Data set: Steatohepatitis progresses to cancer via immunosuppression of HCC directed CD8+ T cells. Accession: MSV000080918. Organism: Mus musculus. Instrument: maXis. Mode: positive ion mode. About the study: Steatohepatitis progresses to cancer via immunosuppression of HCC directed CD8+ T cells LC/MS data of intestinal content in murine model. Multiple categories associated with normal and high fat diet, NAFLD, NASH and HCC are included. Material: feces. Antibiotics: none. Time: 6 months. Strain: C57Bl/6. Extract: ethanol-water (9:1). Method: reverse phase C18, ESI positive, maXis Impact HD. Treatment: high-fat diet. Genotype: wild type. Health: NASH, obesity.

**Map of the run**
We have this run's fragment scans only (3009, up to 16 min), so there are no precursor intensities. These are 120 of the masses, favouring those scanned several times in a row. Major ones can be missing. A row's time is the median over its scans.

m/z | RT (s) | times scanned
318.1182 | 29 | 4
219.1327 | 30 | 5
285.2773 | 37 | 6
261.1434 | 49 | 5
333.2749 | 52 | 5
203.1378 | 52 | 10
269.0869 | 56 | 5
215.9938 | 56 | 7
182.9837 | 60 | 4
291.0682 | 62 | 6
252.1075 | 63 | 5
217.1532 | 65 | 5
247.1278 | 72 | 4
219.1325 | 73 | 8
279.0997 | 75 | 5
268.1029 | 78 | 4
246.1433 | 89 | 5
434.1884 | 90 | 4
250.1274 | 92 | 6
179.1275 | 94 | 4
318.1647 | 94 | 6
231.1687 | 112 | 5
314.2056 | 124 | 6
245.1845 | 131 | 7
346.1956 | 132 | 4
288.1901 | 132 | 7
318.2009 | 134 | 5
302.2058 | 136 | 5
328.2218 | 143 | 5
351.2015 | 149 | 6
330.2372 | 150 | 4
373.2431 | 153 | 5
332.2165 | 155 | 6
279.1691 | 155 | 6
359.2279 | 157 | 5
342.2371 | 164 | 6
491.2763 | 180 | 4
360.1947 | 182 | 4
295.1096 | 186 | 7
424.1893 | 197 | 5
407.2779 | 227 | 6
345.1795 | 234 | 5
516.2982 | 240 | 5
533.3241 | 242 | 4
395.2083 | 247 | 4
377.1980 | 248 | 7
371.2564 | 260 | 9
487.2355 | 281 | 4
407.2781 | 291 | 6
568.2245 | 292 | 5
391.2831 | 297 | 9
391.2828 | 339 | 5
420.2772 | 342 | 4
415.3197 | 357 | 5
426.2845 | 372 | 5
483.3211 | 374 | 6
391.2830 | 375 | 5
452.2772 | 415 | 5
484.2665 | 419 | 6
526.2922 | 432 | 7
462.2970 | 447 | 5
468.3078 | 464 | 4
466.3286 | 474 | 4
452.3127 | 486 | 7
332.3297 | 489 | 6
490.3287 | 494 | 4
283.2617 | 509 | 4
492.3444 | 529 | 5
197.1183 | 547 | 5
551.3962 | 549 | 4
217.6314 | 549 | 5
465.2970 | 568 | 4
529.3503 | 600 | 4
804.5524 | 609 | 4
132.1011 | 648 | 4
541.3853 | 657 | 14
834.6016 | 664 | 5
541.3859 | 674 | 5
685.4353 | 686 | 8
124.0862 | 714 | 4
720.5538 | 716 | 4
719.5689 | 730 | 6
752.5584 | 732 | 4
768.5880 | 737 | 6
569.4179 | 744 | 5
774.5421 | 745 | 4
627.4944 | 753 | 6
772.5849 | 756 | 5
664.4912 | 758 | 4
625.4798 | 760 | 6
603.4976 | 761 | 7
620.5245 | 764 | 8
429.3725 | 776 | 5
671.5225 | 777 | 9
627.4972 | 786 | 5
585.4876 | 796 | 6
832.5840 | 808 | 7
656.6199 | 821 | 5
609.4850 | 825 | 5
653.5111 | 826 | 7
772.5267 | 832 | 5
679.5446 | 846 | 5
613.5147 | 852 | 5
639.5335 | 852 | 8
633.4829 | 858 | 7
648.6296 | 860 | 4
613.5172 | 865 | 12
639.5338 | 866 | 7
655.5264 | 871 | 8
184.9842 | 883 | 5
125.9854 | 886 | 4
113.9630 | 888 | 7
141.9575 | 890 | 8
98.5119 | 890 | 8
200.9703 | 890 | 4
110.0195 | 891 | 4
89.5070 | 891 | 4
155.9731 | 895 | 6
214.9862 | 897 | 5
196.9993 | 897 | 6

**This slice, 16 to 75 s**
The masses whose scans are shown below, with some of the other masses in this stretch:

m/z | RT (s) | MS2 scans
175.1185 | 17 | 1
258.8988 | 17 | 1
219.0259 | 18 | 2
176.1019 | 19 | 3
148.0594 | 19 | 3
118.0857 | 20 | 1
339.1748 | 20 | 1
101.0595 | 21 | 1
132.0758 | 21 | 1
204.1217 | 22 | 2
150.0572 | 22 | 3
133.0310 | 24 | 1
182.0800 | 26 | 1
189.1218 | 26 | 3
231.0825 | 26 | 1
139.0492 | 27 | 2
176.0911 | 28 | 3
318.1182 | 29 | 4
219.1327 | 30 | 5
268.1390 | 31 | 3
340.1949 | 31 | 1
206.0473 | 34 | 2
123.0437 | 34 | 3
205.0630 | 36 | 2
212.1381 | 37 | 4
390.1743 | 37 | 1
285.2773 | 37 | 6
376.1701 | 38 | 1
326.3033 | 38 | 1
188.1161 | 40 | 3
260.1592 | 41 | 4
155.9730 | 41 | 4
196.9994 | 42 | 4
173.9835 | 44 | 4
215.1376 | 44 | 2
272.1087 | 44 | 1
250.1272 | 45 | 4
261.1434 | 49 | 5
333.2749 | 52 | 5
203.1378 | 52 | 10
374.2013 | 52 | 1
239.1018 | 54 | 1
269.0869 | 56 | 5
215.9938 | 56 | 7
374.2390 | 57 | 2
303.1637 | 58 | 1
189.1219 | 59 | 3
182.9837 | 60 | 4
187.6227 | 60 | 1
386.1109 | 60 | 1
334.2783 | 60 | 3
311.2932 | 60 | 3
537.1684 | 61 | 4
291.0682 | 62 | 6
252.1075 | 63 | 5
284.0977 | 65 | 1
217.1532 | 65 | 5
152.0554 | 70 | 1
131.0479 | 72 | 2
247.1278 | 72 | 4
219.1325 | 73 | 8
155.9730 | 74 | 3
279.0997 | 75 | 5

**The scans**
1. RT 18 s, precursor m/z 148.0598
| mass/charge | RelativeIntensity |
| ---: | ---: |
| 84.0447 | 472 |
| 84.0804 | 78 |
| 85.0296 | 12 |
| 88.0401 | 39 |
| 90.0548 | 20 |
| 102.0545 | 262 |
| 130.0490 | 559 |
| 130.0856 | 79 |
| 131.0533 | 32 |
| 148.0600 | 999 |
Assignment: C5H9NO4, seen as [M+H]+; assigned to glutamic acid, NC(CCC(=O)O)C(=O)O. Class: Carboxylic acids and derivatives.
Possible structures for C5H9NO4 [M+H]+ (probability): glutamic acid, NC(CCC(=O)O)C(=O)O: 0.93 | none of these: 0.07
Peaks: 148.0600 = C5H10NO4+ precursor | 130.0490 = C5H8NO3+ (loss of H2O) | 102.0545 = C4H8NO2+ (loss of CH2O2) | 84.0447 = C4H6NO+ (loss of CH2O2 + H2O)

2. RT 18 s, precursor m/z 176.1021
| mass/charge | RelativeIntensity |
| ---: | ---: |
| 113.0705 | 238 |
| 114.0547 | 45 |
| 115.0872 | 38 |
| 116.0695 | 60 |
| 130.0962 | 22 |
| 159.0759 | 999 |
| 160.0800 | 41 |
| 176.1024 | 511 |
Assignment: Citrulline, C6H13N3O3, [M+H]+, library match (level 2). SMILES NC(=O)NCCCC(N)C(=O)O Stereochemistry is not determined.
Peaks: 176.1024 = C6H14N3O3+ precursor | 159.0759 = C6H11N2O3+ (loss of NH3) | 130.0962 = C5H12N3O+ (loss of CH2O2) | 116.0695 = C5H10NO2+ (*CCCC(N)C(=O)O) | 114.0547 = C5H8NO2+ (loss of CH6N2O) | 113.0705 = C5H9N2O+ (loss of CH5NO2)

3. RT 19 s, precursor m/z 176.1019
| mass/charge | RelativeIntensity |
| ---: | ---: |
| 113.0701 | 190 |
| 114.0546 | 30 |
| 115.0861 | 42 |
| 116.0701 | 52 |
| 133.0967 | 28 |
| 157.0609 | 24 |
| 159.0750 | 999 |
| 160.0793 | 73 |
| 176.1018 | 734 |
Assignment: Citrulline, C6H13N3O3, [M+H]+, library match (level 2). SMILES NC(=O)NCCCC(N)C(=O)O. Belongs to Organic acids and derivatives > Carboxylic acids and derivatives.
Peaks: 176.1018 = C6H14N3O3+ precursor | 159.0750 = C6H11N2O3+ (loss of NH3) | 133.0967 = C5H13N2O2+ (loss of HNCO) | 116.0701 = C5H10NO2+ (*CCCC(N)C(=O)O) | 115.0861 = C5H11N2O+ (loss of CH3NO2) | 114.0546 = C5H8NO2+ (loss of CH6N2O) | 113.0701 = C5H9N2O+ (loss of CH5NO2)

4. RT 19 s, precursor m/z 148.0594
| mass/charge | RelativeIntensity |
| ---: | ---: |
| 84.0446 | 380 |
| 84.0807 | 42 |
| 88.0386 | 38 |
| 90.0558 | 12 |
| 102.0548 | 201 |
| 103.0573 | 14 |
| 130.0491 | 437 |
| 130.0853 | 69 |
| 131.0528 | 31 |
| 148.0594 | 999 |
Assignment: Composition C5H10NO4+; not identified further. Class: Carboxylic acids and derivatives.
Peaks: 148.0594 = C5H10NO4+ precursor | 130.0491 = C5H8NO3+ (loss of H2O) | 102.0548 = C4H8NO2+ (loss of CH2O2) | 88.0386 = C3H6NO2+ (loss of C2H4O2) | 84.0446 = C4H6NO+ (loss of CH2O2 + H2O)

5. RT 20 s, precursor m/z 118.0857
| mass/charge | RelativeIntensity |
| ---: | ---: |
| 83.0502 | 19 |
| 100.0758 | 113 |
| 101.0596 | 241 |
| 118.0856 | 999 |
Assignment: Composition C5H12NO2+; not identified further.
Peaks: 118.0856 = C5H12NO2+ precursor | 101.0596 = C5H9O2+ (loss of NH3) | 100.0758 = C5H10NO+ (loss of H2O)

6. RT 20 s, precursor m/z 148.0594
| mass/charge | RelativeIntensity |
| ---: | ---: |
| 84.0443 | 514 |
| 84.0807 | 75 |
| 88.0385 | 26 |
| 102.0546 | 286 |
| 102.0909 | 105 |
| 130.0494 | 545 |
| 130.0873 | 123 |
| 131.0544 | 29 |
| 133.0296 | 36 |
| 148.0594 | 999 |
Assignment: C5H9NO4, seen as [M+H]+; assigned to glutamic acid, NC(CCC(=O)O)C(=O)O. Class: Carboxylic acids and derivatives.
Possible structures for C5H9NO4 [M+H]+ (probability): glutamic acid, NC(CCC(=O)O)C(=O)O: 0.92 | none of these: 0.08
Peaks: 148.0594 = C5H10NO4+ precursor | 130.0494 = C5H8NO3+ (loss of H2O) | 102.0546 = C4H8NO2+ (loss of CH2O2) | 88.0385 = C3H6NO2+ (loss of C2H4O2) | 84.0443 = C4H6NO+ (loss of CH2O2 + H2O)

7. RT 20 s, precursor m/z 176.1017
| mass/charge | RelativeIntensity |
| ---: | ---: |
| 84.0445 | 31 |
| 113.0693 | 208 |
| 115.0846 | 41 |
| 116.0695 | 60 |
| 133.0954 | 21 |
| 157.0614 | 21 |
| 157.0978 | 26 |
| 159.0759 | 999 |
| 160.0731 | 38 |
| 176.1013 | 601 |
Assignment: [M+H]+ of Citrulline (C6H13N3O3); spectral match. NC(=O)NCCCC(N)C(=O)O Stereochemistry is not determined.
Peaks: 176.1013 = C6H14N3O3+ precursor | 159.0759 = C6H11N2O3+ (loss of NH3) | 133.0954 = C5H13N2O2+ (loss of HNCO) | 116.0695 = C5H10NO2+ (*CCCC(N)C(=O)O) | 113.0693 = C5H9N2O+ (loss of CH5NO2)

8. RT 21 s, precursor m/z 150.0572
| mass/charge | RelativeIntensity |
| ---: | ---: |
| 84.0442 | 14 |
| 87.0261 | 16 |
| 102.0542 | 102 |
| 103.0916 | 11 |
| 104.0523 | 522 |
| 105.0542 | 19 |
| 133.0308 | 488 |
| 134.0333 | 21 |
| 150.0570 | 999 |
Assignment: C5H11NO2S, seen as [M+H]+; assigned to Methionine, CSCCC(N)C(=O)O. Class: Carboxylic acids and derivatives.
Possible structures for C5H11NO2S [M+H]+ (probability): Methionine, CSCCC(N)C(=O)O: 0.91 | none of these: 0.09
Peaks: 150.0570 = C5H12NO2S+ precursor | 133.0308 = C5H9O2S+ (loss of NH3) | 104.0523 = C4H10NS+ (loss of CH2O2) | 102.0542 = C4H8NO2+ (loss of CH4S)

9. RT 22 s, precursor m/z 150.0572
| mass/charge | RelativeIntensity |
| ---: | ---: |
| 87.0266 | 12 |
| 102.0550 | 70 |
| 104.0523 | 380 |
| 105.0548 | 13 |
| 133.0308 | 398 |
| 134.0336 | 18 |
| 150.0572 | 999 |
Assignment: C5H11NO2S, seen as [M+H]+; assigned to Methionine, CSCCC(N)C(=O)O. Class: Carboxylic acids and derivatives.
Possible structures for C5H11NO2S [M+H]+ (probability): Methionine, CSCCC(N)C(=O)O: 0.91 | none of these: 0.09
Peaks: 150.0572 = C5H12NO2S+ precursor | 133.0308 = C5H9O2S+ (loss of NH3) | 104.0523 = C4H10NS+ (loss of CH2O2) | 102.0550 = C4H8NO2+ (loss of CH4S)

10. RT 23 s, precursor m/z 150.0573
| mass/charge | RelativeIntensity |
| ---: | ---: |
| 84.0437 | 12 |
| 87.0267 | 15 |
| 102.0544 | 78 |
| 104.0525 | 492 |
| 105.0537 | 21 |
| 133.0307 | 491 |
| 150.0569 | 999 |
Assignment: C5H11NO2S, seen as [M+H]+; assigned to Methionine, CSCCC(N)C(=O)O. Class: Carboxylic acids and derivatives.
Possible structures for C5H11NO2S [M+H]+ (probability): Methionine, CSCCC(N)C(=O)O: 0.91 | none of these: 0.09
Peaks: 150.0569 = C5H12NO2S+ precursor | 133.0307 = C5H9O2S+ (loss of NH3) | 104.0525 = C4H10NS+ (loss of CH2O2) | 102.0544 = C4H8NO2+ (loss of CH4S)

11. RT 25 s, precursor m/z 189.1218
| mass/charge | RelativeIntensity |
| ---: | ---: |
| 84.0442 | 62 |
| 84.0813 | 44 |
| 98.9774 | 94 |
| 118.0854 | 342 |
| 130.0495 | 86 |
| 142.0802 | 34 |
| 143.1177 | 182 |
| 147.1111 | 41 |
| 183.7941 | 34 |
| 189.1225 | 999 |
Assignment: C8H17N2O3+; most likely C8H16N2O3 as [M+H]+. No structure assigned. Class: Carboxylic acids and derivatives.
Possible structures for C8H16N2O3 [M+H]+ (probability): Ala-Val, CC(N)C(=O)NC(C(=O)O)C(C)C: 0.13 | 2-(3-aminopropanoylamino)-3-methylbutanoic acid, CC(C)C(NC(=O)CCN)C(=O)O: 0.11 | N-alpha-acetyllysine, CC(=O)NC(CCCCN)C(=O)O: 0.03 | none of these: 0.73
Peaks: 189.1225 = C8H17N2O3+ precursor | 147.1111 = C6H15N2O2+ (loss of C2H2O) | 143.1177 = C7H15N2O+ (loss of CH2O2) | 130.0495 = C5H8NO3+ (loss of C3H9N) | 118.0854 = C5H12NO2+ (loss of C3H5NO) | 84.0813 = C5H10N+ | 84.0442 = C4H6NO+

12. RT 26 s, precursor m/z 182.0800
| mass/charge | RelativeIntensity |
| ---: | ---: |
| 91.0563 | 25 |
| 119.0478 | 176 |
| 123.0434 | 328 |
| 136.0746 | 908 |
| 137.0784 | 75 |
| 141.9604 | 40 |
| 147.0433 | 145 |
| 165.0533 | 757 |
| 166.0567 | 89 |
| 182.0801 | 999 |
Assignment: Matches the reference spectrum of Tyrosine. Formula C9H11NO3, ion [M+H]+, structure c1cc(O)ccc1CC(N)C(=O)O. Isomers are not excluded.
Peaks: 182.0801 = C9H12NO3+ precursor | 165.0533 = C9H9O3+ (loss of NH3) | 147.0433 = C9H7O2+ (loss of H2O + NH3) | 136.0746 = C8H10NO+ (loss of CH2O2) | 123.0434 = C7H7O2+ (loss of C2H5NO) | 119.0478 = C8H7O+ (loss of CH5NO2)

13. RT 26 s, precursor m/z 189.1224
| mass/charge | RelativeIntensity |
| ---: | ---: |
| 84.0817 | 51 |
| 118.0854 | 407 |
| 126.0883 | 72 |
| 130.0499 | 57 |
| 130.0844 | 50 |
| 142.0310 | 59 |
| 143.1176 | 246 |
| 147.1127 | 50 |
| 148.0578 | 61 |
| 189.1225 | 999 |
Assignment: C8H17N2O3+; most likely C8H16N2O3 as [M+H]+. No structure assigned.
Possible structures for C8H16N2O3 [M+H]+ (probability): 2-(3-aminopropanoylamino)-3-methylbutanoic acid, CC(C)C(NC(=O)CCN)C(=O)O: 0.09 | Ala-Val, CC(N)C(=O)NC(C(=O)O)C(C)C: 0.08 | none of these: 0.83
Peaks: 189.1225 = C8H17N2O3+ precursor | 147.1127 = C6H15N2O2+ (loss of C2H2O) | 143.1176 = C7H15N2O+ (loss of CH2O2) | 130.0499 = C5H8NO3+ (loss of C3H9N) | 118.0854 = C5H12NO2+ (loss of C3H5NO)

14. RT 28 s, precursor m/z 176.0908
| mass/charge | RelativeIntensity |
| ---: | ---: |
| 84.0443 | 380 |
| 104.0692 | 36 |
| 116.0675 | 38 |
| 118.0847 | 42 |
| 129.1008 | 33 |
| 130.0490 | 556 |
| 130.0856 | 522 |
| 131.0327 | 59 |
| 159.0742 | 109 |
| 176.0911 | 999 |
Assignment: Composition C7H14NO4+; not identified further. Class: Carboxylic acids and derivatives.
Peaks: 176.0911 = C7H14NO4+ precursor | 131.0327 = C5H7O4+ (loss of C2H7N) | 130.0856 = C6H12NO2+ (loss of CH2O2) | 130.0490 = C5H8NO3+ (loss of C2H6O) | 118.0847 = C5H12NO2+ (loss of C2H2O2) | 104.0692 = C4H10NO2+ (loss of C3H4O2) | 84.0443 = C4H6NO+ (loss of C3H8O3)

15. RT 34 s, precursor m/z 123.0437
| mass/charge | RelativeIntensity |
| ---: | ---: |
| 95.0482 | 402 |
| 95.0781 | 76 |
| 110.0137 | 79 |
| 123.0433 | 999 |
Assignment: C7H7O2+; most likely C7H6O2 as [M+H]+. No structure assigned.
Possible structures for C7H6O2 [M+H]+ (probability): 4-hydroxybenzaldehyde, O=Cc1ccc(O)cc1: 0.36 | none of these: 0.64
Peaks: 123.0433 = C7H7O2+ precursor | 95.0482 = C6H7O+ (loss of CO)

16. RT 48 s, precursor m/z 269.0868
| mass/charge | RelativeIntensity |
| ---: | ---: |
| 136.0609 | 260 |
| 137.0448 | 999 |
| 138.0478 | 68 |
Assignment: C10H12N4O5, seen as [M+H]+; assigned to Inosine, O=c1nc[nH]c2c1ncn2C1OC(CO)C(O)C1O.
Possible structures for C10H12N4O5 [M+H]+ (probability): Inosine, O=c1nc[nH]c2c1ncn2C1OC(CO)C(O)C1O: 0.91 | none of these: 0.09
Peaks: 137.0448 = C5H5N4O+ (*n1cnc2c(=O)nc[nH]c21) | 136.0609 = C4H10NO4+

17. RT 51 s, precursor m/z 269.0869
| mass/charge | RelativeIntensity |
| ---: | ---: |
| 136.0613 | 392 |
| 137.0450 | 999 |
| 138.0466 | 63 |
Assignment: C10H12N4O5, seen as [M+H]+; assigned to Inosine, O=c1nc[nH]c2c1ncn2C1OC(CO)C(O)C1O.
Possible structures for C10H12N4O5 [M+H]+ (probability): Inosine, O=c1nc[nH]c2c1ncn2C1OC(CO)C(O)C1O: 0.91 | none of these: 0.09
Peaks: 137.0450 = C5H5N4O+ (*n1cnc2c(=O)nc[nH]c21) | 136.0613 = C7H8N2O+•

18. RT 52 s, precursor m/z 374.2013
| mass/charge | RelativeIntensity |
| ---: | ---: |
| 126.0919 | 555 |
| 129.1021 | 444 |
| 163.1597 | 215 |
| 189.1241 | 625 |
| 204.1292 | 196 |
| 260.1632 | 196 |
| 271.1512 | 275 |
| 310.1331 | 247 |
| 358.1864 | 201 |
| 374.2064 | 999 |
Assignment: By mass alone: 129.1021 C6H13N2O+, 126.0919 C7H12NO+.

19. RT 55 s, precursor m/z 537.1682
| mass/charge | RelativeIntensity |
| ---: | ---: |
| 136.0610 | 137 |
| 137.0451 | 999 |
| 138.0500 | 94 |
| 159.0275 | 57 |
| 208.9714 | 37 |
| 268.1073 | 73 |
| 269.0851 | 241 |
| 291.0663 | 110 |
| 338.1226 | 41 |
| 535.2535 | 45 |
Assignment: Composition C20H25N8O10+; not identified further.
Peaks: 268.1073 = C15H14N3O2+ | 159.0275 = C6H7O5+ | 137.0451 = C5H5N4O+ | 136.0610 = C5H6N5+

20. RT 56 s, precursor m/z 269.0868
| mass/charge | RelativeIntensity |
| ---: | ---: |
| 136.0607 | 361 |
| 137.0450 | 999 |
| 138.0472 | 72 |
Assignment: C10H12N4O5, seen as [M+H]+; assigned to Inosine, O=c1nc[nH]c2c1ncn2C1OC(CO)C(O)C1O.
Possible structures for C10H12N4O5 [M+H]+ (probability): Inosine, O=c1nc[nH]c2c1ncn2C1OC(CO)C(O)C1O: 0.91 | none of these: 0.09
Peaks: 137.0450 = C5H5N4O+ (*n1cnc2c(=O)nc[nH]c21) | 136.0607 = C4H10NO4+

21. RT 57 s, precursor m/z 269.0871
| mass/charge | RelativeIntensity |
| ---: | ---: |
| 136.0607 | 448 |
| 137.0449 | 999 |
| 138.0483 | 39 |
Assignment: C10H12N4O5, seen as [M+H]+; assigned to Inosine, O=c1nc[nH]c2c1ncn2C1OC(CO)C(O)C1O. Class: Purine nucleosides.
Possible structures for C10H12N4O5 [M+H]+ (probability): Inosine, O=c1nc[nH]c2c1ncn2C1OC(CO)C(O)C1O: 0.91 | none of these: 0.09
Peaks: 137.0449 = C5H5N4O+ (*n1cnc2c(=O)nc[nH]c21) | 136.0607 = C4H10NO4+

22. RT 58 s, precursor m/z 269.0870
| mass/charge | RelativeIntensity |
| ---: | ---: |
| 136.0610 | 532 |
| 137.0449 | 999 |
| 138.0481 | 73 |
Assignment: C10H12N4O5, seen as [M+H]+; assigned to Inosine, O=c1nc[nH]c2c1ncn2C1OC(CO)C(O)C1O. Class: Purine nucleosides.
Possible structures for C10H12N4O5 [M+H]+ (probability): Inosine, O=c1nc[nH]c2c1ncn2C1OC(CO)C(O)C1O: 0.91 | none of these: 0.09
Peaks: 137.0449 = C5H5N4O+ (*n1cnc2c(=O)nc[nH]c21)

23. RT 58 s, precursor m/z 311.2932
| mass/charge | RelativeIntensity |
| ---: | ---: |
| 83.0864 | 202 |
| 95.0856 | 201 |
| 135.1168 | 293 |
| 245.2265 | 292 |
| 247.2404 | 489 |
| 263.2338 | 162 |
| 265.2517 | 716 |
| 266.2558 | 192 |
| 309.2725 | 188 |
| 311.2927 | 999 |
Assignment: C20H39O2+; most likely C20H38O2 as [M+H]+. No structure assigned. Class: Fatty Acyls.
Peaks: 311.2927 = C20H39O2+ precursor | 265.2517 = C18H33O+ (loss of C2H6O) | 263.2338 = C18H31O+ | 247.2404 = C18H31+ | 245.2265 = C18H29+ | 135.1168 = C10H15+ | 95.0856 = C7H11+

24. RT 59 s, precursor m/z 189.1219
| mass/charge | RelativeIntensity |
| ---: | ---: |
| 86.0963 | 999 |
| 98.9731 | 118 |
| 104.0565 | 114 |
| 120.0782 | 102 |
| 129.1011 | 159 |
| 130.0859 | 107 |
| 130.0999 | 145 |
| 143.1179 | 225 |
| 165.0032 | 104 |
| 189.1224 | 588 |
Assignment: C8H17N2O3+; most likely C8H16N2O3 as [M+H]+. No structure assigned. Class: Carboxylic acids and derivatives.
Possible structures for C8H16N2O3 [M+H]+ (probability): Gly-Leu, CC(C)CC(NC(=O)CN)C(=O)O: 0.07 | Gly-Ile, CCC(C)C(NC(=O)CN)C(=O)O: 0.04 | none of these: 0.89
Peaks: 189.1224 = C8H17N2O3+ precursor | 143.1179 = C7H15N2O+ (loss of CH2O2) | 130.0859 = C6H12NO2+ (loss of C2H5NO) | 129.1011 = C6H13N2O+ (loss of C2H4O2) | 86.0963 = C5H12N+

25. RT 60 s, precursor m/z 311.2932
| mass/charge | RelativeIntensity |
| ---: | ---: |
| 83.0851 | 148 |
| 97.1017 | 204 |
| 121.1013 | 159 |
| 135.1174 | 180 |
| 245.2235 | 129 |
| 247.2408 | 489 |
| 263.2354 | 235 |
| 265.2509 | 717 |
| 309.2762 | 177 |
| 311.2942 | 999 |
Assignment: Lipid FA 18:1 ethyl ester (C20H38O2, [M+H]+); chains and positions are not fixed.
Peaks: 311.2942 = C20H39O2+ precursor | 265.2509 = C18H33O+ (loss of C2H6O) | 263.2354 = C18H31O+ | 247.2408 = C18H31+ | 245.2235 = C18H29+ | 121.1013 = C9H13+ | 97.1017 = C7H13+ | 83.0851 = C6H11+

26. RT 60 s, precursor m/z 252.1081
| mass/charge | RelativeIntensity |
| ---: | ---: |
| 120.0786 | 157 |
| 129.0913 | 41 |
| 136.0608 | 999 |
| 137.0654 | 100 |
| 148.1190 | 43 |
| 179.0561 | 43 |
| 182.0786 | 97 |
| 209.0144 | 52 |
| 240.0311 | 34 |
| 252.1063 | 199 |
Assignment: C10H14N5O3+; most likely C10H13N5O3 as [M+H]+. No structure assigned.
Peaks: 252.1063 = C10H14N5O3+ precursor | 179.0561 = C7H7N4O2+ (loss of C3H7NO) | 136.0608 = C5H6N5+ | 129.0913 = C7H13O2+

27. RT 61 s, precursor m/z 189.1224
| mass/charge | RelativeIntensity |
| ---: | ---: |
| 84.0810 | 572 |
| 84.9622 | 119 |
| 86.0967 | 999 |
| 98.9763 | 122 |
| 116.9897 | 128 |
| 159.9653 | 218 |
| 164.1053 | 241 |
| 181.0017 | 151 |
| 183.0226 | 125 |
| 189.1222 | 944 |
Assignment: C8H17N2O3+; most likely C8H16N2O3 as [M+H]+. No structure assigned. Class: Carboxylic acids and derivatives.
Peaks: 189.1222 = C8H17N2O3+ precursor | 86.0967 = C5H12N+ | 84.0810 = C5H10N+

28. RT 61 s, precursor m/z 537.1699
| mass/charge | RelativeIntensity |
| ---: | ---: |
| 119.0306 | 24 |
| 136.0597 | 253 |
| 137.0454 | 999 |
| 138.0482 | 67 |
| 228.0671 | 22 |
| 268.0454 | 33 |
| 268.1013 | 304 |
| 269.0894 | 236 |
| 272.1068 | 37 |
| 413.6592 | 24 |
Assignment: Composition C20H25N8O10+; not identified further. Class: Purine nucleosides.
Peaks: 137.0454 = C5H5N4O+ | 136.0597 = C4H10NO4+

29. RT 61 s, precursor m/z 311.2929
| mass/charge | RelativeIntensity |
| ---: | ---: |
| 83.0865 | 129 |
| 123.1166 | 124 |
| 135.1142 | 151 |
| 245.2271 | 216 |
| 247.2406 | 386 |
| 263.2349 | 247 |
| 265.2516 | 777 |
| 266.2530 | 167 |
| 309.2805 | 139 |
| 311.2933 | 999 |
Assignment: C20H39O2+; most likely C20H38O2 as [M+H]+. No structure assigned. Class: Fatty Acyls.
Peaks: 311.2933 = C20H39O2+ precursor | 265.2516 = C18H33O+ (loss of C2H6O) | 263.2349 = C18H31O+ | 247.2406 = C18H31+ | 123.1166 = C9H15+

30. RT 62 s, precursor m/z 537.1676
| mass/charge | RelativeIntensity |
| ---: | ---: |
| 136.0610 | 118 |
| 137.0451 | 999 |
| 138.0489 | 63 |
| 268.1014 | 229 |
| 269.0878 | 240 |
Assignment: Composition C20H25N8O10+; not identified further.
Peaks: 137.0451 = C5H5N4O+ | 136.0610 = C5H6N5+

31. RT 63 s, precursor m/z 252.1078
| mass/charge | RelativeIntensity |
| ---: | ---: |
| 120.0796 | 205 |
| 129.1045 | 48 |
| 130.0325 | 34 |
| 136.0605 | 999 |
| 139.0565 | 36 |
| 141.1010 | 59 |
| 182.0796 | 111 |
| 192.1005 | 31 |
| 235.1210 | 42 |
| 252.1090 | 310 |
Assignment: C10H14N5O3+; most likely C10H13N5O3 as [M+H]+. No structure assigned.
Peaks: 252.1090 = C10H14N5O3+ precursor | 141.1010 = C7H13N2O+ | 136.0605 = C5H6N5+ | 120.0796 = C8H10N+

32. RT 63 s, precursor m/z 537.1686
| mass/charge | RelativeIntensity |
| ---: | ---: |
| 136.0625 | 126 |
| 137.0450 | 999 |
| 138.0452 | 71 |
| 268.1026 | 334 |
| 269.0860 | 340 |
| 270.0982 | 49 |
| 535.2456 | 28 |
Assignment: Composition C20H25N8O10+; not identified further. Class: Purine nucleosides.
Peaks: 270.0982 = C13H12N5O2+ | 137.0450 = C5H5N4O+ | 136.0625 = C7H8N2O+•

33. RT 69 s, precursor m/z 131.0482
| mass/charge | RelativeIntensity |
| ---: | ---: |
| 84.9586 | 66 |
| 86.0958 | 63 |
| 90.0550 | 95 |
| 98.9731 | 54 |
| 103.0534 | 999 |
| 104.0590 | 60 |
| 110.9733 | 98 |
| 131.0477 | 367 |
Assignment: Composition C9H7O+; not identified further.
Peaks: 131.0477 = C9H7O+ precursor | 103.0534 = C8H7+ (loss of CO)

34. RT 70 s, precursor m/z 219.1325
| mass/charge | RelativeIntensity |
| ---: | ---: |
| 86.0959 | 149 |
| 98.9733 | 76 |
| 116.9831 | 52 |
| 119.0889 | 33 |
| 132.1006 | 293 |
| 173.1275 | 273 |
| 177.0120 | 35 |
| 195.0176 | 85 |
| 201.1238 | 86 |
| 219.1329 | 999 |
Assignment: C9H19N2O4+; most likely C9H18N2O4 as [M+H]+. No structure assigned. Class: Carboxylic acids and derivatives.
Possible structures for C9H18N2O4 [M+H]+ (probability): Serylleucine, CC(C)CC(NC(=O)C(N)CO)C(=O)O: 0.33 | Ser-Ile, CCC(C)C(NC(=O)C(N)CO)C(=O)O: 0.09 | none of these: 0.58
Peaks: 219.1329 = C9H19N2O4+ precursor | 201.1238 = C9H17N2O3+ (loss of H2O) | 173.1275 = C8H17N2O2+ (loss of CH2O2) | 132.1006 = C6H14NO2+ (loss of C3H5NO2) | 86.0959 = C5H12N+

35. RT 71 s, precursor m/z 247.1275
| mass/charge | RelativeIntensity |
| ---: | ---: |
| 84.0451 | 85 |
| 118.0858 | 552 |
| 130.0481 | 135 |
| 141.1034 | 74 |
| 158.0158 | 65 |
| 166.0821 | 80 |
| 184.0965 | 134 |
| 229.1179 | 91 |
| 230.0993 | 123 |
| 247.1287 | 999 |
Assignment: C10H19N2O5+; most likely C10H18N2O5 as [M+H]+. No structure assigned. Class: Carboxylic acids and derivatives.
Peaks: 247.1287 = C10H19N2O5+ precursor | 229.1179 = C10H17N2O4+ (loss of H2O) | 184.0965 = C9H14NO3+ (loss of CH5NO2) | 130.0481 = C5H8NO3+ | 118.0858 = C5H12NO2+ | 84.0451 = C4H6NO+

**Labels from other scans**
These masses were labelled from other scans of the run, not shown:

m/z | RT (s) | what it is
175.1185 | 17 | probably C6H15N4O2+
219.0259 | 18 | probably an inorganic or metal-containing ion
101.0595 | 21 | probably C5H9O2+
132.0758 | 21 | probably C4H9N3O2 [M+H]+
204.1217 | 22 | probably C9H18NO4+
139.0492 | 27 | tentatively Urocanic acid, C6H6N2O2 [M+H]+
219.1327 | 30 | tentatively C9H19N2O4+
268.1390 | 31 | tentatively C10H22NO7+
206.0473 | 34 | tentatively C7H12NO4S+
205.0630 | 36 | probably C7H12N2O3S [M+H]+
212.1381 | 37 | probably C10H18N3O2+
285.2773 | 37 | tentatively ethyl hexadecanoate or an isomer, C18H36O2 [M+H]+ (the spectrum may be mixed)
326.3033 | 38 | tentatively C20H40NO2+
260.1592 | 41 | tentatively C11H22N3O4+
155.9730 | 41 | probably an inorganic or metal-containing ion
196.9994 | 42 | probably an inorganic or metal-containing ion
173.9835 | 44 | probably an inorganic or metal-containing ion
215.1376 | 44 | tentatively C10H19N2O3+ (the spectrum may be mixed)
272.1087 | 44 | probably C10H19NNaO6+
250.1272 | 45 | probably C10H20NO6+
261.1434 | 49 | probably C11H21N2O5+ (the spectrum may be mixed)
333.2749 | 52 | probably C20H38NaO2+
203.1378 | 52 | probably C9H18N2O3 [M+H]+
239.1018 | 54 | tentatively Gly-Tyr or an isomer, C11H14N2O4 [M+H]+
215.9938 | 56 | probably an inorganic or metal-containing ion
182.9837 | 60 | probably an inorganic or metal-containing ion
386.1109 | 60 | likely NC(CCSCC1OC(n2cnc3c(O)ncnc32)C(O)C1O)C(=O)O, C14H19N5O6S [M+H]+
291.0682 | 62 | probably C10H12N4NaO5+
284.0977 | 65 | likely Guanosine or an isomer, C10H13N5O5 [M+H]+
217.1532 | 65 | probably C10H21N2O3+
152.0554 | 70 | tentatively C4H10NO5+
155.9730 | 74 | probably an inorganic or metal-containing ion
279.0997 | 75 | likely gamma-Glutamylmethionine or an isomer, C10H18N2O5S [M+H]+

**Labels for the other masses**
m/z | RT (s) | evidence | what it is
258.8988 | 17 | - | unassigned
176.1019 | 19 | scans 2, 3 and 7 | putatively Citrulline, C6H13N3O3 [M+H]+
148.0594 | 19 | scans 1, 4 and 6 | glutamic acid, C5H9NO4 [M+H]+
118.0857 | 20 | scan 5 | C5H12NO2+
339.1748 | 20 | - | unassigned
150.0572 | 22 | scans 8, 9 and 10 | Methionine, C5H11NO2S [M+H]+
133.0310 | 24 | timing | probably [M+H-NH3]+ of the molecule that gives 150.0572 (Methionine)
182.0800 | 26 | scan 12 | putatively Tyrosine, C9H11NO3 [M+H]+
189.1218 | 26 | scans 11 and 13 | probably C8H16N2O3 [M+H]+
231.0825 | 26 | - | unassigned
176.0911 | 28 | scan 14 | C7H14NO4+
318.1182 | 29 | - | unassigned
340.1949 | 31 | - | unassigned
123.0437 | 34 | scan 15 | probably C7H6O2 [M+H]+
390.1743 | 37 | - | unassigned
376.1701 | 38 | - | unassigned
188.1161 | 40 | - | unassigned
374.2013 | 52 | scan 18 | unassigned
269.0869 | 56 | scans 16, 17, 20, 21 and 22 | Inosine, C10H12N4O5 [M+H]+
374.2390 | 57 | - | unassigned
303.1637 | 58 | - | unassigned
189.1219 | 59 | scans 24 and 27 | probably C8H16N2O3 [M+H]+
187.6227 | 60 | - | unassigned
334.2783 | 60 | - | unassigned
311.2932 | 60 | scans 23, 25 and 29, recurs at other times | FA 18:1 ethyl ester, C20H38O2 [M+H]+ (perhaps background, or a peak's tail)
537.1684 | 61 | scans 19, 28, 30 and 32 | C20H25N8O10+
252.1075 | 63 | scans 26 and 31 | probably C10H13N5O3 [M+H]+
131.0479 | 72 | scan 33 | C9H7O+
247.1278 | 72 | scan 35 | probably C10H18N2O5 [M+H]+
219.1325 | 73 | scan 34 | probably C9H18N2O4 [M+H]+

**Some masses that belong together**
- At 22 s, 2 masses probably come from one molecule, Methionine (C5H11NO2S): 150.0572 [M+H]+ and 133.0310 [M+H-NH3]+.